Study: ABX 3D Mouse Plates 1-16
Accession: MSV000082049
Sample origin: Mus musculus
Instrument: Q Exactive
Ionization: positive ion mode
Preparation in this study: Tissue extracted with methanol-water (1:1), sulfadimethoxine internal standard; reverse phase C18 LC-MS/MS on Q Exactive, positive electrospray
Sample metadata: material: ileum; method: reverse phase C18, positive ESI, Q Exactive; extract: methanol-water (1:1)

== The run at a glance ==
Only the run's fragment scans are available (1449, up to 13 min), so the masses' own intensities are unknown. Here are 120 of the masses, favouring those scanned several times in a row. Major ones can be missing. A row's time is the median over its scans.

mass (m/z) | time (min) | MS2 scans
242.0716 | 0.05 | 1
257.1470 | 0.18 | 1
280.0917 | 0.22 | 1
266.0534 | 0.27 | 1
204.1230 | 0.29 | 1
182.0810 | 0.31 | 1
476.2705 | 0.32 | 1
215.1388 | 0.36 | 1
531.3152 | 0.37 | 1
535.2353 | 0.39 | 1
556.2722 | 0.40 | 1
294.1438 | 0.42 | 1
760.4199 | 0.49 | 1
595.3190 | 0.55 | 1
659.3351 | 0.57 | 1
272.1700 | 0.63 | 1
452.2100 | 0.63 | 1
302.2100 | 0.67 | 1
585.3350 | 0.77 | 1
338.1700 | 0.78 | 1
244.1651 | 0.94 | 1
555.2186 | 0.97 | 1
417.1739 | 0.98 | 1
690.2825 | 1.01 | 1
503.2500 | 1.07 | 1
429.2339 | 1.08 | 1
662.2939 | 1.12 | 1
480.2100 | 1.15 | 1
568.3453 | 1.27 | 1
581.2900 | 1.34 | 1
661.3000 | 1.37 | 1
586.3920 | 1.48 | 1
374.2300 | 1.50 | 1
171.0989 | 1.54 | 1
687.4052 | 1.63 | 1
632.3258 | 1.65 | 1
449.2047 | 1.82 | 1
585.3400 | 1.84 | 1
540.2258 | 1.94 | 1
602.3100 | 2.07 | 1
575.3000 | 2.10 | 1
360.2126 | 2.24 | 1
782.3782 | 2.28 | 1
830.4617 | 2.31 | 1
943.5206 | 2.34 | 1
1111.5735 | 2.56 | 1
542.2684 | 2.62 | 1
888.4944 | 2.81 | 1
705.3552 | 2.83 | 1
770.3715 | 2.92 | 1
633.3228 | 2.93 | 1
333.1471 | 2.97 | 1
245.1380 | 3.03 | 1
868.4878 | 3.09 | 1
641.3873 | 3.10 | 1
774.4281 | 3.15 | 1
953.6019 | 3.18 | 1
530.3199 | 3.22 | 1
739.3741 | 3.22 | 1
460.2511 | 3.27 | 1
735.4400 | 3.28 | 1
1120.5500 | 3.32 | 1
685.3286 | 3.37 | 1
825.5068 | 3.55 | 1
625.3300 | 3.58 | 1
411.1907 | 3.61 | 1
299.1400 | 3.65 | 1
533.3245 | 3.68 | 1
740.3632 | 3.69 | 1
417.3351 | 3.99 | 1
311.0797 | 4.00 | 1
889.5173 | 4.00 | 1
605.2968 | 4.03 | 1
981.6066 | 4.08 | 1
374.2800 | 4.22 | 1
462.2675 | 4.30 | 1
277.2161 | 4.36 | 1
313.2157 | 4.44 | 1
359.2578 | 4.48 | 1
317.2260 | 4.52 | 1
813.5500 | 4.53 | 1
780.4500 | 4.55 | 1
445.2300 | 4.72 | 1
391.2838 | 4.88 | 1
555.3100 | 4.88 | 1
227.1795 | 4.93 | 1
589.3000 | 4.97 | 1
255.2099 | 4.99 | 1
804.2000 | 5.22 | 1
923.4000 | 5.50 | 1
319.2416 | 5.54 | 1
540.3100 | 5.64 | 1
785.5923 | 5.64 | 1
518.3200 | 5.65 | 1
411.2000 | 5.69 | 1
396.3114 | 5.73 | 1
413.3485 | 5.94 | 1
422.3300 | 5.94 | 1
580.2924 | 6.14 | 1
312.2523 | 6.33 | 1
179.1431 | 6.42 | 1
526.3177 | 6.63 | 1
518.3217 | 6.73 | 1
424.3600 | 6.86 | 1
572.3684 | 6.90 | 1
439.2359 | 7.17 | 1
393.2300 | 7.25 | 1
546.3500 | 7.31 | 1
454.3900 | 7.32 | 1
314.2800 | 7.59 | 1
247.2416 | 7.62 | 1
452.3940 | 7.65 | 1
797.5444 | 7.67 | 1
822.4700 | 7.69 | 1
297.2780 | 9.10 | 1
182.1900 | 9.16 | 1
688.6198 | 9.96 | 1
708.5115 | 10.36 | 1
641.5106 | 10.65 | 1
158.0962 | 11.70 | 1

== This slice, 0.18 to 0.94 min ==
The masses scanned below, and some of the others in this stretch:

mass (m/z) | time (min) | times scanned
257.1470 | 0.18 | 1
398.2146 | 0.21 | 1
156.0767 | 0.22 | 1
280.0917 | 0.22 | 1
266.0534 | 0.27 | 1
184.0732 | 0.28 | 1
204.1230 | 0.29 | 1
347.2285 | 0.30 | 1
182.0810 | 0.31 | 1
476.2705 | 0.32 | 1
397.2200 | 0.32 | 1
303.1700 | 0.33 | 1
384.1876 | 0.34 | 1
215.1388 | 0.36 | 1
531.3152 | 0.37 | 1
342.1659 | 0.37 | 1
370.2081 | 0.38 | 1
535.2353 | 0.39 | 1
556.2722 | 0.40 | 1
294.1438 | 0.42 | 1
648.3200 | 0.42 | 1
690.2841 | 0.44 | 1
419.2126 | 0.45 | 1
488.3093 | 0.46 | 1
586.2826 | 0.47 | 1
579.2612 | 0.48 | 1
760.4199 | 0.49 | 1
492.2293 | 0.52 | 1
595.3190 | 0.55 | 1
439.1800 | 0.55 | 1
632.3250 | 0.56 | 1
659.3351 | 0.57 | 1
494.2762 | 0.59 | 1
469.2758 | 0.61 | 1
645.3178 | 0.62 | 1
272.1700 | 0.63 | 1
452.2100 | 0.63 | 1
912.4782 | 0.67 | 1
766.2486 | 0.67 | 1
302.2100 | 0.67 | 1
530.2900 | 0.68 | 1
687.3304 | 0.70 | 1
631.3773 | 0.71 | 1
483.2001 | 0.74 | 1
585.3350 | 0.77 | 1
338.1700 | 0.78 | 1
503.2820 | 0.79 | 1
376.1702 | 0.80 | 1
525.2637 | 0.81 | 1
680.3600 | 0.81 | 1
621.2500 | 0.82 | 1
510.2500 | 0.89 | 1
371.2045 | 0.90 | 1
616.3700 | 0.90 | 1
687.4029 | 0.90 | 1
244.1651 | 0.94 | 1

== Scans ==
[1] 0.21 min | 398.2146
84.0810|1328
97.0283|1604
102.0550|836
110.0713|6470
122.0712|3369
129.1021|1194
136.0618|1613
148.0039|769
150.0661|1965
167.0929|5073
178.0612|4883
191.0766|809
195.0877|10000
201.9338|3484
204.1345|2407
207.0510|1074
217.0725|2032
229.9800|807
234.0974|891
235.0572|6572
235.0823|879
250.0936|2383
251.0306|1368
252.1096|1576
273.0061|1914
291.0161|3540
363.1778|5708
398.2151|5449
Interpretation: C16H28N7O5+; most likely C16H27N7O5 as [M+H]+. No structure assigned.
Assigned peaks:
- 84.0810 C5H10N+
- 97.0283 C5H5O2+
- 102.0550 C4H8NO2+
- 110.0713 C5H8N3+
- 122.0712 C6H8N3+
- 136.0618 C5H6N5+
- 150.0661 C7H8N3O+
- 167.0929 C7H11N4O+
- 178.0612 C8H8N3O2+
- 191.0766 C5H11N4O4+
- 195.0877 C8H11N4O2+
- 204.1345 C8H18N3O3+ (C8H10N4O2 lost)
- 207.0510 C8H7N4O3+ (C8H21N3O2 lost)
- 217.0725 C10H9N4O2+
- 234.0974 C10H12N5O2+ (C6H16N2O3 lost)
- 235.0823 C10H11N4O3+ (C6H17N3O2 lost)
- 250.0936 C10H12N5O3+ (C6H16N2O2 lost)
- 252.1096 C10H14N5O3+ (C6H14N2O2 lost)
- 363.1778 C16H23N6O4+ (H2O + NH3 lost)
- 398.2151 precursor

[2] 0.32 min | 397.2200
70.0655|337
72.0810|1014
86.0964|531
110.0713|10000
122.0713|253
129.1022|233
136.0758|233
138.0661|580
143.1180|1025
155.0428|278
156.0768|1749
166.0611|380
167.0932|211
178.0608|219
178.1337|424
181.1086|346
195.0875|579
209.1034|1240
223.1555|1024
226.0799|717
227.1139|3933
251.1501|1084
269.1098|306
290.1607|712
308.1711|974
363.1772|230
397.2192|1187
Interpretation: C17H29N6O5+; most likely C17H28N6O5 as [M+H]+. No structure assigned.
Ranked candidates for C17H28N6O5 [M+H]+:
- CC(C)CC(NC(=O)CN)C(=O)NC(Cc1cnc[nH]1)C(=O)NC(C)C(=O)O (in silico) (0.12)
- CCC(C)C(NC(=O)CN)C(=O)NC(Cc1cnc[nH]1)C(=O)NC(C)C(=O)O (in silico) (0.10)
- something else (0.78)
Assigned peaks:
- 72.0810 C4H10N+
- 86.0964 C5H12N+
- 110.0713 C5H8N3+
- 138.0661 C6H8N3O+
- 143.1180 C7H15N2O+
- 156.0768 C6H10N3O2+
- 178.1337 C10H16N3+
- 195.0875 C8H11N4O2+
- 209.1034 C9H13N4O2+ (C8H16N2O3 lost)
- 223.1555 C11H19N4O+ (C6H10N2O4 lost)
- 227.1139 C9H15N4O3+ (C8H14N2O2 lost)
- 251.1501 C12H19N4O2+ (C5H10N2O3 lost)
- 290.1607 C14H20N5O2+ (C3H9NO3 lost)
- 308.1711 C14H22N5O3+ (C3H7NO2 lost)
- 397.2192 precursor

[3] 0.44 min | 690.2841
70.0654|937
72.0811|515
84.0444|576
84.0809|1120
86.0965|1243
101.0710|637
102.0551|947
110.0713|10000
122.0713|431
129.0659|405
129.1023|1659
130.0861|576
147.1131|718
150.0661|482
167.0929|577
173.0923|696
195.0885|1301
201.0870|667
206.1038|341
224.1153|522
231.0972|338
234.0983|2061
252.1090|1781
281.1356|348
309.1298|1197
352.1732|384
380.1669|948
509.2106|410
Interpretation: Ion formula probably C29H40N9O11+.
Assigned peaks:
- 70.0654 C4H8N+
- 72.0811 C4H10N+
- 84.0444 C4H6NO+
- 84.0809 C5H10N+
- 86.0965 C5H12N+
- 101.0710 C4H9N2O+
- 102.0551 C4H8NO2+
- 110.0713 C5H8N3+
- 122.0713 C6H8N3+
- 129.0659 C5H9N2O2+
- 130.0861 C6H12NO2+
- 147.1131 C6H15N2O2+
- 150.0661 C7H8N3O+
- 167.0929 C7H11N4O+
- 173.0923 C7H13N2O3+
- 201.0870 C8H13N2O4+
- 234.0983 C10H12N5O2+
- 252.1090 C10H14N5O3+

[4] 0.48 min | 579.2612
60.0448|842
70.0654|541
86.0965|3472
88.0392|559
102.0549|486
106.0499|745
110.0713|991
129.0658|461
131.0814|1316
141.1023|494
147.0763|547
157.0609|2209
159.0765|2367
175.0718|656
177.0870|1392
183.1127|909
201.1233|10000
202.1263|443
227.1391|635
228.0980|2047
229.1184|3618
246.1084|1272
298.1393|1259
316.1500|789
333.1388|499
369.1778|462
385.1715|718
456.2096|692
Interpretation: C22H39N6O12+; most likely C22H38N6O12 as [M+H]+. No structure assigned.
Assigned peaks:
- 60.0448 C2H6NO+
- 70.0654 C4H8N+
- 86.0965 C5H12N+
- 88.0392 C3H6NO2+
- 102.0549 C4H8NO2+
- 106.0499 C3H8NO3+
- 110.0713 C5H8N3+
- 129.0658 C5H9N2O2+
- 131.0814 C5H11N2O2+
- 141.1023 C7H13N2O+
- 147.0763 C5H11N2O3+
- 157.0609 C6H9N2O3+
- 159.0765 C6H11N2O3+
- 177.0870 C6H13N2O4+
- 183.1127 C9H15N2O2+
- 201.1233 C9H17N2O3+
- 227.1391 C11H19N2O3+
- 228.0980 C9H14N3O4+
- 229.1184 C10H17N2O4+
- 246.1084 C9H16N3O5+
- 298.1393 C13H20N3O5+
- 316.1500 C13H22N3O6+
- 369.1778 C16H25N4O6+
- 456.2096 C19H30N5O8+ (C3H9NO4 lost)

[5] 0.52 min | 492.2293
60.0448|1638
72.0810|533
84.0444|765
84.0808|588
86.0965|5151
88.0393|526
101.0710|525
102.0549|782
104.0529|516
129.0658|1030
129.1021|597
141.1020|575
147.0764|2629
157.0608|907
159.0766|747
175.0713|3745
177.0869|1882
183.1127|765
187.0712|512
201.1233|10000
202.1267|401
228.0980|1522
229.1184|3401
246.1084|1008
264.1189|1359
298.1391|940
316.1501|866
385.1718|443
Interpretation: C19H34N5O10+; most likely C19H33N5O10 as [M+H]+. No structure assigned. Class: Polypeptides.
Ranked candidates for C19H33N5O10 [M+H]+:
- CC(C)CC(NC(=O)C(N)CC(=O)O)C(=O)NC(CO)C(=O)NC(CO)C(=O)NC(C)C(=O)O (in silico) (0.14)
- something else (0.86)
Assigned peaks:
- 60.0448 C2H6NO+
- 72.0810 C4H10N+
- 84.0444 C4H6NO+
- 84.0808 C5H10N+
- 86.0965 C5H12N+
- 88.0393 C3H6NO2+
- 101.0710 C4H9N2O+
- 102.0549 C4H8NO2+
- 129.0658 C5H9N2O2+
- 141.1020 C7H13N2O+
- 147.0764 C5H11N2O3+
- 157.0608 C6H9N2O3+
- 159.0766 C6H11N2O3+
- 175.0713 C6H11N2O4+
- 177.0869 C6H13N2O4+
- 183.1127 C9H15N2O2+
- 187.0712 C7H11N2O4+
- 201.1233 C9H17N2O3+
- 228.0980 C9H14N3O4+
- 229.1184 C10H17N2O4+
- 246.1084 C9H16N3O5+
- 264.1189 C9H18N3O6+
- 298.1391 C13H20N3O5+ (C6H14N2O5 lost)
- 316.1501 C13H22N3O6+ (C6H12N2O4 lost)
- 385.1718 C16H25N4O7+ (C3H9NO3 lost)

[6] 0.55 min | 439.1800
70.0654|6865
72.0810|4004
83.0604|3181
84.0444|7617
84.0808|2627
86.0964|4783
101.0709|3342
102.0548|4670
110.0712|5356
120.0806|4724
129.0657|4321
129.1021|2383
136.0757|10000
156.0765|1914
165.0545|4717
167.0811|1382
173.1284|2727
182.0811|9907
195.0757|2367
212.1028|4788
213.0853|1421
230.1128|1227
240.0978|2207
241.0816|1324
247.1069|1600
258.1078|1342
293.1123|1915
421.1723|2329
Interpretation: C19H27N4O8+; most likely C19H26N4O8 as [M+H]+. No structure assigned.
Ranked candidates for C19H26N4O8 [M+H]+:
- CC(O)C(NC(=O)CNC(=O)C(CC(=O)O)NC(=O)C(N)Cc1ccccc1)C(=O)O (in silico) (0.11)
- something else (0.89)
Assigned peaks:
- 70.0654 C4H8N+
- 72.0810 C4H10N+
- 83.0604 C4H7N2+
- 84.0444 C4H6NO+
- 84.0808 C5H10N+
- 86.0964 C5H12N+
- 101.0709 C4H9N2O+
- 102.0548 C4H8NO2+
- 110.0712 C5H8N3+
- 120.0806 C8H10N+
- 129.0657 C5H9N2O2+
- 136.0757 C8H10NO+
- 156.0765 C6H10N3O2+
- 165.0545 C9H9O3+
- 167.0811 C8H11N2O2+
- 173.1284 C8H17N2O2+
- 182.0811 C9H12NO3+
- 195.0757 C9H11N2O3+
- 212.1028 C9H14N3O3+
- 230.1128 C9H16N3O4+
- 240.0978 C10H14N3O4+ (C9H13NO4 lost)
- 241.0816 C10H13N2O5+ (C9H14N2O3 lost)
- 247.1069 C13H15N2O3+ (C6H12N2O5 lost)
- 258.1078 C10H16N3O5+ (C9H11NO3 lost)
- 293.1123 C14H17N2O5+ (C5H10N2O3 lost)
- 421.1723 C19H25N4O7+ (H2O lost)

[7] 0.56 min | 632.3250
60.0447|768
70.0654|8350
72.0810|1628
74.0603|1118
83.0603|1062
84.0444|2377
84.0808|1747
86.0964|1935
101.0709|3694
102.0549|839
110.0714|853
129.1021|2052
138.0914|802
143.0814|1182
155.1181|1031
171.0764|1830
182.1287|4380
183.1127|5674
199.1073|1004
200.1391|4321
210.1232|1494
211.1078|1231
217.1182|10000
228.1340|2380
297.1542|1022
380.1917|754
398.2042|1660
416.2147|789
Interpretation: C26H46N7O11+; most likely C26H45N7O11 as [M+H]+. No structure assigned.
Ranked candidates for C26H45N7O11 [M+H]+:
- CC(C)C(NC(=O)C(N)CCC(N)=O)C(=O)NC(CO)C(=O)NC(C(=O)N1CCCC1C(=O)NC(C(=O)O)C(C)O)C(C)O (in silico) (0.15)
- something else (0.85)
Assigned peaks:
- 60.0447 C2H6NO+
- 70.0654 C4H8N+
- 72.0810 C4H10N+
- 74.0603 C3H8NO+
- 83.0603 C4H7N2+
- 84.0444 C4H6NO+
- 84.0808 C5H10N+
- 86.0964 C5H12N+
- 101.0709 C4H9N2O+
- 102.0549 C4H8NO2+
- 110.0714 C5H8N3+
- 138.0914 C8H12NO+
- 143.0814 C6H11N2O2+
- 155.1181 C8H15N2O+
- 171.0764 C7H11N2O3+
- 182.1287 C9H16N3O+
- 183.1127 C9H15N2O2+
- 199.1073 C9H15N2O3+
- 200.1391 C9H18N3O2+
- 210.1232 C10H16N3O2+
- 211.1078 C10H15N2O3+
- 217.1182 C9H17N2O4+
- 228.1340 C10H18N3O3+
- 398.2042 C17H28N5O6+
- 416.2147 C17H30N5O7+

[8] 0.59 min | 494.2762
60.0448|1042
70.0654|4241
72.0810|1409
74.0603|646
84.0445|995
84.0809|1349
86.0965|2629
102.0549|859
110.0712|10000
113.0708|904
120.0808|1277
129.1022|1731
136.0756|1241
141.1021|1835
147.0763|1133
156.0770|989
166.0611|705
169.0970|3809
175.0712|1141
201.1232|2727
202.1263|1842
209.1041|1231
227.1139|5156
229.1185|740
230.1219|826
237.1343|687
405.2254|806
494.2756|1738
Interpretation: Fragments with one fitting formula: 169.0970 C8H13N2O2+, 147.0763 C5H11N2O3+, 141.1021 C7H13N2O+, 136.0756 C8H10NO+, 120.0808 C8H10N+, 113.0708 C5H9N2O+, 110.0712 C5H8N3+, 102.0549 C4H8NO2+, 86.0965 C5H12N+, 84.0809 C5H10N+, 84.0445 C4H6NO+, 74.0603 C3H8NO+, 72.0810 C4H10N+, 70.0654 C4H8N+, 60.0448 C2H6NO+.

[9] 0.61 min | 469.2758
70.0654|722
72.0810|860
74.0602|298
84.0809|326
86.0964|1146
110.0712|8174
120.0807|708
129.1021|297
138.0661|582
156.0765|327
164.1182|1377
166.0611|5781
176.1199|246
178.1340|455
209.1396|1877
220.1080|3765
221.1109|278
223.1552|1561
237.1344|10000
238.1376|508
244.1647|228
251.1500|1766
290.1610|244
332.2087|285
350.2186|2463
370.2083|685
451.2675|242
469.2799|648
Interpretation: C21H37N6O6+; most likely C21H36N6O6 as [M+H]+. No structure assigned. Class: Polypeptides.
Ranked candidates for C21H36N6O6 [M+H]+:
- CCC(C)C(NC(=O)C(Cc1cnc[nH]1)NC(=O)C(N)C(C)C)C(=O)NC(C(=O)O)C(C)O (in silico) (0.15)
- CC(C)CC(NC(=O)C(Cc1cnc[nH]1)NC(=O)C(N)C(C)C)C(=O)NC(C(=O)O)C(C)O (in silico) (0.05)
- something else (0.80)
Assigned peaks:
- 70.0654 C4H8N+
- 72.0810 C4H10N+
- 86.0964 C5H12N+
- 110.0712 C5H8N3+
- 120.0807 C8H10N+
- 138.0661 C6H8N3O+
- 164.1182 C9H14N3+
- 166.0611 C7H8N3O2+
- 178.1340 C10H16N3+
- 209.1396 C10H17N4O+
- 220.1080 C11H14N3O2+
- 223.1552 C11H19N4O+
- 237.1344 C11H17N4O2+
- 350.2186 C17H28N5O3+ (C4H9NO3 lost)
- 370.2083 C16H28N5O5+ (C5H9NO lost)
- 469.2799 precursor

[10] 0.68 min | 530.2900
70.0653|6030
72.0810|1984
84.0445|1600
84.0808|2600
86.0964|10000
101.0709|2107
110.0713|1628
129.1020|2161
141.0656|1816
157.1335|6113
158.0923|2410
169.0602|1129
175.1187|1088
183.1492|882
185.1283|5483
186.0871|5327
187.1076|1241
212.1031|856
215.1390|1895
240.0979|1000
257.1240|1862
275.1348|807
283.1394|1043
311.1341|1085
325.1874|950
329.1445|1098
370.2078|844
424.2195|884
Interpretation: C22H40N7O8+; most likely C22H39N7O8 as [M+H]+. No structure assigned. A better scan would help confirm this.
Assigned peaks:
- 70.0653 C4H8N+
- 72.0810 C4H10N+
- 84.0445 C4H6NO+
- 84.0808 C5H10N+
- 86.0964 C5H12N+
- 101.0709 C4H9N2O+
- 110.0713 C5H8N3+
- 141.0656 C6H9N2O2+
- 157.1335 C8H17N2O+
- 158.0923 C6H12N3O2+
- 169.0602 C7H9N2O3+
- 175.1187 C6H15N4O2+
- 183.1492 C10H19N2O+
- 185.1283 C9H17N2O2+
- 186.0871 C7H12N3O3+
- 187.1076 C8H15N2O3+
- 212.1031 C9H14N3O3+
- 215.1390 C10H19N2O3+
- 240.0979 C10H14N3O4+
- 275.1348 C10H19N4O5+
- 311.1341 C13H19N4O5+
- 325.1874 C15H25N4O4+
- 329.1445 C13H21N4O6+
- 370.2078 C16H28N5O5+ (C6H12N2O3 lost)
- 424.2195 C19H30N5O6+ (C3H10N2O2 lost)

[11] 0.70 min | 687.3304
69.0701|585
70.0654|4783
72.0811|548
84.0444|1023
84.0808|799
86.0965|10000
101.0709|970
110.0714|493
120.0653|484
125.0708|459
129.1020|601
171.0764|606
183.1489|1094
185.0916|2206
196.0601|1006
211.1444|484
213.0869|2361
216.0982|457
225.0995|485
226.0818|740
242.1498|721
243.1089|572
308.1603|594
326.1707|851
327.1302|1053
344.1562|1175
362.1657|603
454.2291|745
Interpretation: C28H47N8O12+; most likely C28H46N8O12 as [M+H]+. No structure assigned.
Ranked candidates for C28H46N8O12 [M+H]+:
- CCC(C)C(NC(=O)C1CCCN1C(=O)C(N)CC(=O)O)C(=O)NC(CCC(N)=O)C(=O)NC(CC(N)=O)C(=O)NC(C(=O)O)C(C)O (in silico) (0.16)
- something else (0.84)
Assigned peaks:
- 69.0701 C5H9+
- 70.0654 C4H8N+
- 72.0811 C4H10N+
- 84.0444 C4H6NO+
- 84.0808 C5H10N+
- 86.0965 C5H12N+
- 101.0709 C4H9N2O+
- 110.0714 C5H8N3+
- 120.0653 C4H10NO3+
- 125.0708 C6H9N2O+
- 171.0764 C7H11N2O3+
- 183.1489 C10H19N2O+
- 185.0916 C8H13N2O3+
- 196.0601 C9H10NO4+
- 211.1444 C11H19N2O2+
- 213.0869 C9H13N2O4+
- 226.0818 C9H12N3O4+
- 242.1498 C11H20N3O3+
- 326.1707 C15H24N3O5+

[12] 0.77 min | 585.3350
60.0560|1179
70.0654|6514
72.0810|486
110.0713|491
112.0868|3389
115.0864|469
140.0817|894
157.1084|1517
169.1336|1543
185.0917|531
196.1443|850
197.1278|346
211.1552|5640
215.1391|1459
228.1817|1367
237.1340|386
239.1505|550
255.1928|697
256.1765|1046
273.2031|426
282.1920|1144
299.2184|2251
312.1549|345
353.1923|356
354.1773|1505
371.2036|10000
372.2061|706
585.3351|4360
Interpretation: C25H45N8O8+; most likely C25H44N8O8 as [M+H]+. No structure assigned.
Ranked candidates for C25H44N8O8 [M+H]+:
- CC(C)C(NC(=O)C1CCCN1C(=O)C(CC(=O)O)NC(=O)C(NC(=O)C(N)CCCNC(=N)N)C(C)C)C(=O)O (in silico) (0.16)
- something else (0.84)
Assigned peaks:
- 70.0654 C4H8N+
- 72.0810 C4H10N+
- 110.0713 C5H8N3+
- 112.0868 C5H10N3+
- 115.0864 C5H11N2O+
- 140.0817 C6H10N3O+
- 157.1084 C6H13N4O+
- 169.1336 C9H17N2O+
- 185.0917 C8H13N2O3+
- 196.1443 C10H18N3O+
- 211.1552 C10H19N4O+
- 215.1391 C10H19N2O3+
- 228.1817 C10H22N5O+
- 239.1505 C11H19N4O2+
- 255.1928 C11H23N6O+
- 256.1765 C11H22N5O2+
- 273.2031 C11H25N6O2+
- 299.2184 C13H27N6O2+
- 354.1773 C15H24N5O5+
- 371.2036 C15H27N6O5+
- 585.3351 precursor

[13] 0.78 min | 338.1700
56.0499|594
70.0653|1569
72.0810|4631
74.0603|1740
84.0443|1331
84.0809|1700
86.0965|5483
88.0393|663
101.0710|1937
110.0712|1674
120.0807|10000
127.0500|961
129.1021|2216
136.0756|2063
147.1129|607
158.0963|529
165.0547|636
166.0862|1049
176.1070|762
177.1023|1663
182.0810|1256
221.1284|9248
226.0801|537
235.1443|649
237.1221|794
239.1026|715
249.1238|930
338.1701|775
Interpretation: C16H24N3O5+; most likely C16H23N3O5 as [M+H]+. No structure assigned.
Assigned peaks:
- 56.0499 C3H6N+
- 70.0653 C4H8N+
- 72.0810 C4H10N+
- 74.0603 C3H8NO+
- 84.0443 C4H6NO+
- 84.0809 C5H10N+
- 86.0965 C5H12N+
- 88.0393 C3H6NO2+
- 101.0710 C4H9N2O+
- 110.0712 C5H8N3+
- 120.0807 C8H10N+
- 127.0500 C5H7N2O2+
- 136.0756 C8H10NO+
- 147.1129 C6H15N2O2+ (C10H9NO3 lost)
- 158.0963 C11H12N+ (C5H12N2O5 lost)
- 165.0547 C9H9O3+ (C7H15N3O2 lost)
- 166.0862 C9H12NO2+ (C7H12N2O3 lost)
- 176.1070 C11H14NO+ (C5H10N2O4 lost)
- 177.1023 C10H13N2O+ (C6H11NO4 lost)
- 182.0810 C9H12NO3+ (C7H12N2O2 lost)
- 221.1284 C12H17N2O2+ (C4H7NO3 lost)
- 235.1443 C13H19N2O2+ (C3H5NO3 lost)
- 239.1026 C11H15N2O4+ (C5H9NO lost)
- 249.1238 C13H17N2O3+ (C3H7NO2 lost)
- 338.1701 precursor

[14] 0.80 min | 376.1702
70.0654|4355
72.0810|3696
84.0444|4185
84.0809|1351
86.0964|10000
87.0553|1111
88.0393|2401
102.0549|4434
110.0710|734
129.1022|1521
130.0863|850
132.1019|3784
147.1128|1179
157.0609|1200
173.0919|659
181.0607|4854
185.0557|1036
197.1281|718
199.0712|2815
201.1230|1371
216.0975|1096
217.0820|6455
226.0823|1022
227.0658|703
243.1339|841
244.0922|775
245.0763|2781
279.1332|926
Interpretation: C15H26N3O8+; most likely C15H25N3O8 as [M+H]+. No structure assigned. Class: Polypeptides.
Ranked candidates for C15H25N3O8 [M+H]+:
- Asp-Glu-Leu, CC(C)CC(NC(=O)C(CCC(=O)O)NC(=O)C(N)CC(=O)O)C(=O)O (0.10)
- Asp-Glu-Ile, CCC(C)C(NC(=O)C(CCC(=O)O)NC(=O)C(N)CC(=O)O)C(=O)O (0.07)
- Glu-Asp-Ile, CCC(C)C(NC(=O)C(CC(=O)O)NC(=O)C(N)CCC(=O)O)C(=O)O (0.04)
- something else (0.79)
Assigned peaks:
- 70.0654 C4H8N+
- 72.0810 C4H10N+
- 84.0444 C4H6NO+
- 84.0809 C5H10N+
- 86.0964 C5H12N+
- 87.0553 C3H7N2O+
- 88.0393 C3H6NO2+
- 102.0549 C4H8NO2+
- 110.0710 C5H8N3+
- 130.0863 C6H12NO2+
- 132.1019 C6H14NO2+
- 147.1128 C6H15N2O2+
- 157.0609 C6H9N2O3+
- 173.0919 C7H13N2O3+
- 181.0607 C8H9N2O3+ (C7H17NO5 lost)
- 185.0557 C7H9N2O4+ (C8H17NO4 lost)
- 197.1281 C10H17N2O2+ (C5H9NO6 lost)
- 199.0712 C8H11N2O4+ (C7H15NO4 lost)
- 201.1230 C9H17N2O3+ (C6H9NO5 lost)
- 216.0975 C8H14N3O4+ (C7H12O4 lost)
- 217.0820 C8H13N2O5+ (C7H13NO3 lost)
- 226.0823 C9H12N3O4+ (C6H14O4 lost)
- 227.0658 C9H11N2O5+ (C6H15NO3 lost)
- 243.1339 C11H19N2O4+ (C4H7NO4 lost)
- 244.0922 C9H14N3O5+ (C6H12O3 lost)
- 245.0763 C9H13N2O6+ (C6H13NO2 lost)
- 279.1332 C14H19N2O4+

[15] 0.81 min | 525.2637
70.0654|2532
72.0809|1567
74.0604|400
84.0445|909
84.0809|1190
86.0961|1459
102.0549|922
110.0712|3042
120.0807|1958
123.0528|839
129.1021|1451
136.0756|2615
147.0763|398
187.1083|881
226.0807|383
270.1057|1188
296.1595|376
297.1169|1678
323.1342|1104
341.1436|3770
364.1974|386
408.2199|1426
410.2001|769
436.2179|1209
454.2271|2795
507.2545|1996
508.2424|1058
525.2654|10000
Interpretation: C21H38N6NaO8+; most likely C21H38N6O8 as [M+Na]+. No structure assigned.
Assigned peaks:
- 70.0654 C4H8N+
- 72.0809 C4H10N+
- 74.0604 C3H8NO+
- 84.0445 C4H6NO+
- 84.0809 C5H10N+
- 86.0961 C5H12N+
- 102.0549 C4H8NO2+
- 110.0712 C5H8N3+
- 120.0807 C8H10N+
- 123.0528 C4H8N2NaO+
- 136.0756 C8H10NO+
- 147.0763 C5H11N2O3+
- 270.1057 C9H17N3NaO5+
- 296.1595 C14H22N3O4+
- 297.1169 C10H18N4NaO5+
- 323.1342 C14H19N4O5+
- 341.1436 C12H22N4NaO6+ (C9H16N2O2 lost)
- 408.2199 C17H31N5NaO5+ (C4H7NO3 lost)
- 410.2001 C16H29N5NaO6+ (C5H9NO2 lost)
- 454.2271 C18H33N5NaO7+ (C3H5NO lost)
- 507.2545 C21H36N6NaO7+ (H2O lost)
- 525.2654 precursor

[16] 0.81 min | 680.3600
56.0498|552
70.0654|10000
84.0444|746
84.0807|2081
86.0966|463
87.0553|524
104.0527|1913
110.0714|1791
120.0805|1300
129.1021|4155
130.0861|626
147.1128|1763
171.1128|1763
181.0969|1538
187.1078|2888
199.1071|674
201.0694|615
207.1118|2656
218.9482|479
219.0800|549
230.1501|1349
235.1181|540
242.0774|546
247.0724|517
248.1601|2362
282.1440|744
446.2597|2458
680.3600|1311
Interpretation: C31H50N7O10+; most likely C31H49N7O10 as [M+H]+. No structure assigned.
Ranked candidates for C31H49N7O10 [M+H]+:
- CC(O)C(NC(=O)C(NC(=O)C1CCCN1C(=O)C(Cc1ccccc1)NC(=O)C(N)CO)C(C)O)C(=O)NC(CCCCN)C(=O)O (in silico) (0.19)
- something else (0.81)
Assigned peaks:
- 56.0498 C3H6N+
- 70.0654 C4H8N+
- 84.0444 C4H6NO+
- 84.0807 C5H10N+
- 86.0966 C5H12N+
- 87.0553 C3H7N2O+
- 110.0714 C5H8N3+
- 120.0805 C8H10N+
- 130.0861 C6H12NO2+
- 147.1128 C6H15N2O2+
- 171.1128 C8H15N2O2+
- 181.0969 C9H13N2O2+
- 187.1078 C8H15N2O3+
- 199.1071 C9H15N2O3+
- 201.0694 C16H9+
- 219.0800 C16H11O+
- 230.1501 C10H20N3O3+
- 247.0724 C13H7N6+
- 248.1601 C10H22N3O4+
- 282.1440 C13H20N3O4+
- 446.2597 C19H36N5O7+
- 680.3600 precursor

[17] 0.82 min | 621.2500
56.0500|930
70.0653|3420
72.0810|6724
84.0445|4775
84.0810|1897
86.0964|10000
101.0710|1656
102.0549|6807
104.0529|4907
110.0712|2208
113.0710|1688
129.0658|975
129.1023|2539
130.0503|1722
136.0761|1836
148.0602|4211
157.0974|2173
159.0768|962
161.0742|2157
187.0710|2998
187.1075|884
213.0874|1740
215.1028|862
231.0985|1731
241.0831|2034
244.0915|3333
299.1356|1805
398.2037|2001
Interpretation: Fragments with one fitting formula: 157.0974 C7H13N2O2+, 136.0761 C8H10NO+, 130.0503 C5H8NO3+, 129.0658 C5H9N2O2+, 113.0710 C5H9N2O+, 110.0712 C5H8N3+, 102.0549 C4H8NO2+, 101.0710 C4H9N2O+, 86.0964 C5H12N+, 84.0810 C5H10N+, 84.0445 C4H6NO+, 72.0810 C4H10N+, 70.0653 C4H8N+, 56.0500 C3H6N+.

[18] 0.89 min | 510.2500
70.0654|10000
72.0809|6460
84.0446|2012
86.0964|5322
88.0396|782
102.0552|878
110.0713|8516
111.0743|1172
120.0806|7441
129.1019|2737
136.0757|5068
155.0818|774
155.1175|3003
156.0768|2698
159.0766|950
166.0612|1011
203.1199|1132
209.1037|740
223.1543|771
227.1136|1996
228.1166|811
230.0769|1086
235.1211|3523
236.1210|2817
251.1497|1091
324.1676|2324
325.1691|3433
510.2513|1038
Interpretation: Ion formula probably C21H37N5NaO8+. This ion alone may not settle the call.
Assigned peaks:
- 70.0654 C4H8N+
- 72.0809 C4H10N+
- 84.0446 C4H6NO+
- 86.0964 C5H12N+
- 88.0396 C3H6NO2+
- 102.0552 C4H8NO2+
- 110.0713 C5H8N3+
- 120.0806 C8H10N+
- 136.0757 C8H10NO+
- 155.0818 C7H11N2O2+
- 155.1175 C8H15N2O+
- 156.0768 C6H10N3O2+
- 159.0766 C6H11N2O3+
- 166.0612 C7H8N3O2+
- 209.1037 C9H13N4O2+
- 227.1136 C9H15N4O3+
- 230.0769 C8H12N3O5+
- 510.2513 precursor

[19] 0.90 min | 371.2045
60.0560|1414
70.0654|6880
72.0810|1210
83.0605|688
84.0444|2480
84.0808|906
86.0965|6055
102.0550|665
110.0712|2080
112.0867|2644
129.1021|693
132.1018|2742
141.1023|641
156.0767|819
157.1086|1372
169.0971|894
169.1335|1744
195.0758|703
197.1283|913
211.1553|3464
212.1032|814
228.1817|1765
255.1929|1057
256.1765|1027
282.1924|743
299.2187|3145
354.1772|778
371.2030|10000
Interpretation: Ion formula probably C15H27N6O5+.
Assigned peaks:
- 70.0654 C4H8N+
- 72.0810 C4H10N+
- 83.0605 C4H7N2+
- 84.0444 C4H6NO+
- 84.0808 C5H10N+
- 86.0965 C5H12N+
- 102.0550 C4H8NO2+
- 110.0712 C5H8N3+
- 112.0867 C5H10N3+
- 132.1018 C6H14NO2+
- 141.1023 C7H13N2O+
- 156.0767 C6H10N3O2+
- 157.1086 C6H13N4O+
- 169.0971 C8H13N2O2+
- 169.1335 C9H17N2O+
- 195.0758 C9H11N2O3+ (C6H16N4O2 lost)
- 197.1283 C10H17N2O2+ (C5H10N4O3 lost)
- 211.1553 C10H19N4O+ (C5H8N2O4 lost)
- 212.1032 C9H14N3O3+ (C6H13N3O2 lost)
- 228.1817 C10H22N5O+ (C5H5NO4 lost)
- 255.1929 C11H23N6O+ (C4H4O4 lost)
- 256.1765 C11H22N5O2+ (C4H5NO3 lost)
- 282.1924 C13H24N5O2+ (C2H3NO3 lost)
- 299.2187 C13H27N6O2+ (C2O3 lost)
- 354.1772 C15H24N5O5+ (NH3 lost)
- 371.2030 precursor

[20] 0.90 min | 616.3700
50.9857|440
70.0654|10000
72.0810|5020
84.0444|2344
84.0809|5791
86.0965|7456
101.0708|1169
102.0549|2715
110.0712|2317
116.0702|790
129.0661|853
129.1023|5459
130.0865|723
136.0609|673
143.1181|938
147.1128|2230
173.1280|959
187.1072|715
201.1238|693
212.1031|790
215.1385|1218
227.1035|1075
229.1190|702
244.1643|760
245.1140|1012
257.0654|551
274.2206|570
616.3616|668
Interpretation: Ion formula probably C27H50N7O9+.
Assigned peaks:
- 70.0654 C4H8N+
- 72.0810 C4H10N+
- 84.0444 C4H6NO+
- 84.0809 C5H10N+
- 86.0965 C5H12N+
- 101.0708 C4H9N2O+
- 102.0549 C4H8NO2+
- 110.0712 C5H8N3+
- 116.0702 C5H10NO2+
- 129.0661 C5H9N2O2+
- 130.0865 C6H12NO2+
- 143.1181 C7H15N2O+
- 147.1128 C6H15N2O2+
- 173.1280 C8H17N2O2+
- 187.1072 C8H15N2O3+
- 201.1238 C9H17N2O3+
- 212.1031 C9H14N3O3+
- 215.1385 C10H19N2O3+
- 257.0654 C11H13O7+
- 616.3616 precursor

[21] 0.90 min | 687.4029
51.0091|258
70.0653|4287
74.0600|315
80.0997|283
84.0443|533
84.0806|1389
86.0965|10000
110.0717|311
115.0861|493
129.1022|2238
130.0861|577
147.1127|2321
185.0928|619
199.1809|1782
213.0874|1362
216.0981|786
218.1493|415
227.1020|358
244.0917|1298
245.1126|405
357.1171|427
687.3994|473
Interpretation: Fragments with one fitting formula: 147.1127 C6H15N2O2+, 130.0861 C6H12NO2+, 86.0965 C5H12N+, 84.0806 C5H10N+, 84.0443 C4H6NO+, 70.0653 C4H8N+.

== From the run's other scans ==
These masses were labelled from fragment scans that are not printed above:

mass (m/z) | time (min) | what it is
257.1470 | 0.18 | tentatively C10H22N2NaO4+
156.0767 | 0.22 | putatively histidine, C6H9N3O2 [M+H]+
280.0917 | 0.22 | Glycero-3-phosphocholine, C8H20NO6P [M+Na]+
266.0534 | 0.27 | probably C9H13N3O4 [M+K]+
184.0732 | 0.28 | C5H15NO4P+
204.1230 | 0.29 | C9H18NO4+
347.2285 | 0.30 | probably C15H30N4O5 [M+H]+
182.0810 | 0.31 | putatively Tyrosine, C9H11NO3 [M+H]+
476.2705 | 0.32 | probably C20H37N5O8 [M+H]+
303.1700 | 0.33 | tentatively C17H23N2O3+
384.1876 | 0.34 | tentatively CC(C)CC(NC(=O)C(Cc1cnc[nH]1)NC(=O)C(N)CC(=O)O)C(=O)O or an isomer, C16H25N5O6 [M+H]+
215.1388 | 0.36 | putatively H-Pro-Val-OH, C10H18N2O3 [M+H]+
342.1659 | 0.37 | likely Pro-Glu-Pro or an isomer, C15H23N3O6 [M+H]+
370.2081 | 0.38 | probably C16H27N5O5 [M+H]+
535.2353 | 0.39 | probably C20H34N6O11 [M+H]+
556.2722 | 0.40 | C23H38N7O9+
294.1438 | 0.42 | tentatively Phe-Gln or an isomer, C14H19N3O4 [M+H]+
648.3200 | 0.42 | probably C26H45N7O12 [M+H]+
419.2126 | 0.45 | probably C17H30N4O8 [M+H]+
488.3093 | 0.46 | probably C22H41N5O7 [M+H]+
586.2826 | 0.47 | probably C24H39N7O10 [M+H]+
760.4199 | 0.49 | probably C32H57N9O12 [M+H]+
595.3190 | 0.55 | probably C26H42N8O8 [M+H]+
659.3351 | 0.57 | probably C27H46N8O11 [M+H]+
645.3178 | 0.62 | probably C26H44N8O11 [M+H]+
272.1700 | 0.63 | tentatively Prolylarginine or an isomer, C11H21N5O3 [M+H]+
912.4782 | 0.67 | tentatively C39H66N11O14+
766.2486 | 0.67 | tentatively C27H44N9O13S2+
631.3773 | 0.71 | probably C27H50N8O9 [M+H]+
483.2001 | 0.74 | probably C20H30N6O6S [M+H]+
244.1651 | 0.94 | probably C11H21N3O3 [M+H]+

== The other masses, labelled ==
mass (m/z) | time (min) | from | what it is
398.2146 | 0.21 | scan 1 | probably C16H27N7O5 [M+H]+
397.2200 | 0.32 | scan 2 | probably C17H28N6O5 [M+H]+
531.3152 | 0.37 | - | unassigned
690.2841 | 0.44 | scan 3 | tentatively C29H40N9O11+
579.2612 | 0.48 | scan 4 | probably C22H38N6O12 [M+H]+
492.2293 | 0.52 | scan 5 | probably C19H33N5O10 [M+H]+
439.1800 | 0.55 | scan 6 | probably C19H26N4O8 [M+H]+
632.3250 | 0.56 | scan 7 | probably C26H45N7O11 [M+H]+
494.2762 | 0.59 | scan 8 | unassigned
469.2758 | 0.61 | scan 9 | probably C21H36N6O6 [M+H]+
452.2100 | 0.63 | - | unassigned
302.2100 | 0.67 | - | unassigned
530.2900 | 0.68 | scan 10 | probably C22H39N7O8 [M+H]+
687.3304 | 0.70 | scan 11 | probably C28H46N8O12 [M+H]+
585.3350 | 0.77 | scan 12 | probably C25H44N8O8 [M+H]+
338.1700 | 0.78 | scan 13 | probably C16H23N3O5 [M+H]+
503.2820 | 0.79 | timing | probably [M+H]+ of the molecule that gives 525.2637 (C21H38N6O8)
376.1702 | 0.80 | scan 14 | probably C15H25N3O8 [M+H]+
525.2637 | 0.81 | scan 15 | probably C21H38N6O8 [M+Na]+
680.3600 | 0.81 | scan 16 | probably C31H49N7O10 [M+H]+
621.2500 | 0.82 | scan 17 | unassigned
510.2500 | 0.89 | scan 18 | tentatively C21H37N5NaO8+
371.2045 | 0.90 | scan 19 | tentatively C15H27N6O5+
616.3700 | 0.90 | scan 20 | tentatively C27H50N7O9+
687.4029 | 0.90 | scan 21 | unassigned

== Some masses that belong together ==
- At 0.81 min, 2 masses probably come from one molecule, C21H38N6O8: 525.2637 [M+Na]+ and 503.2820 [M+H]+.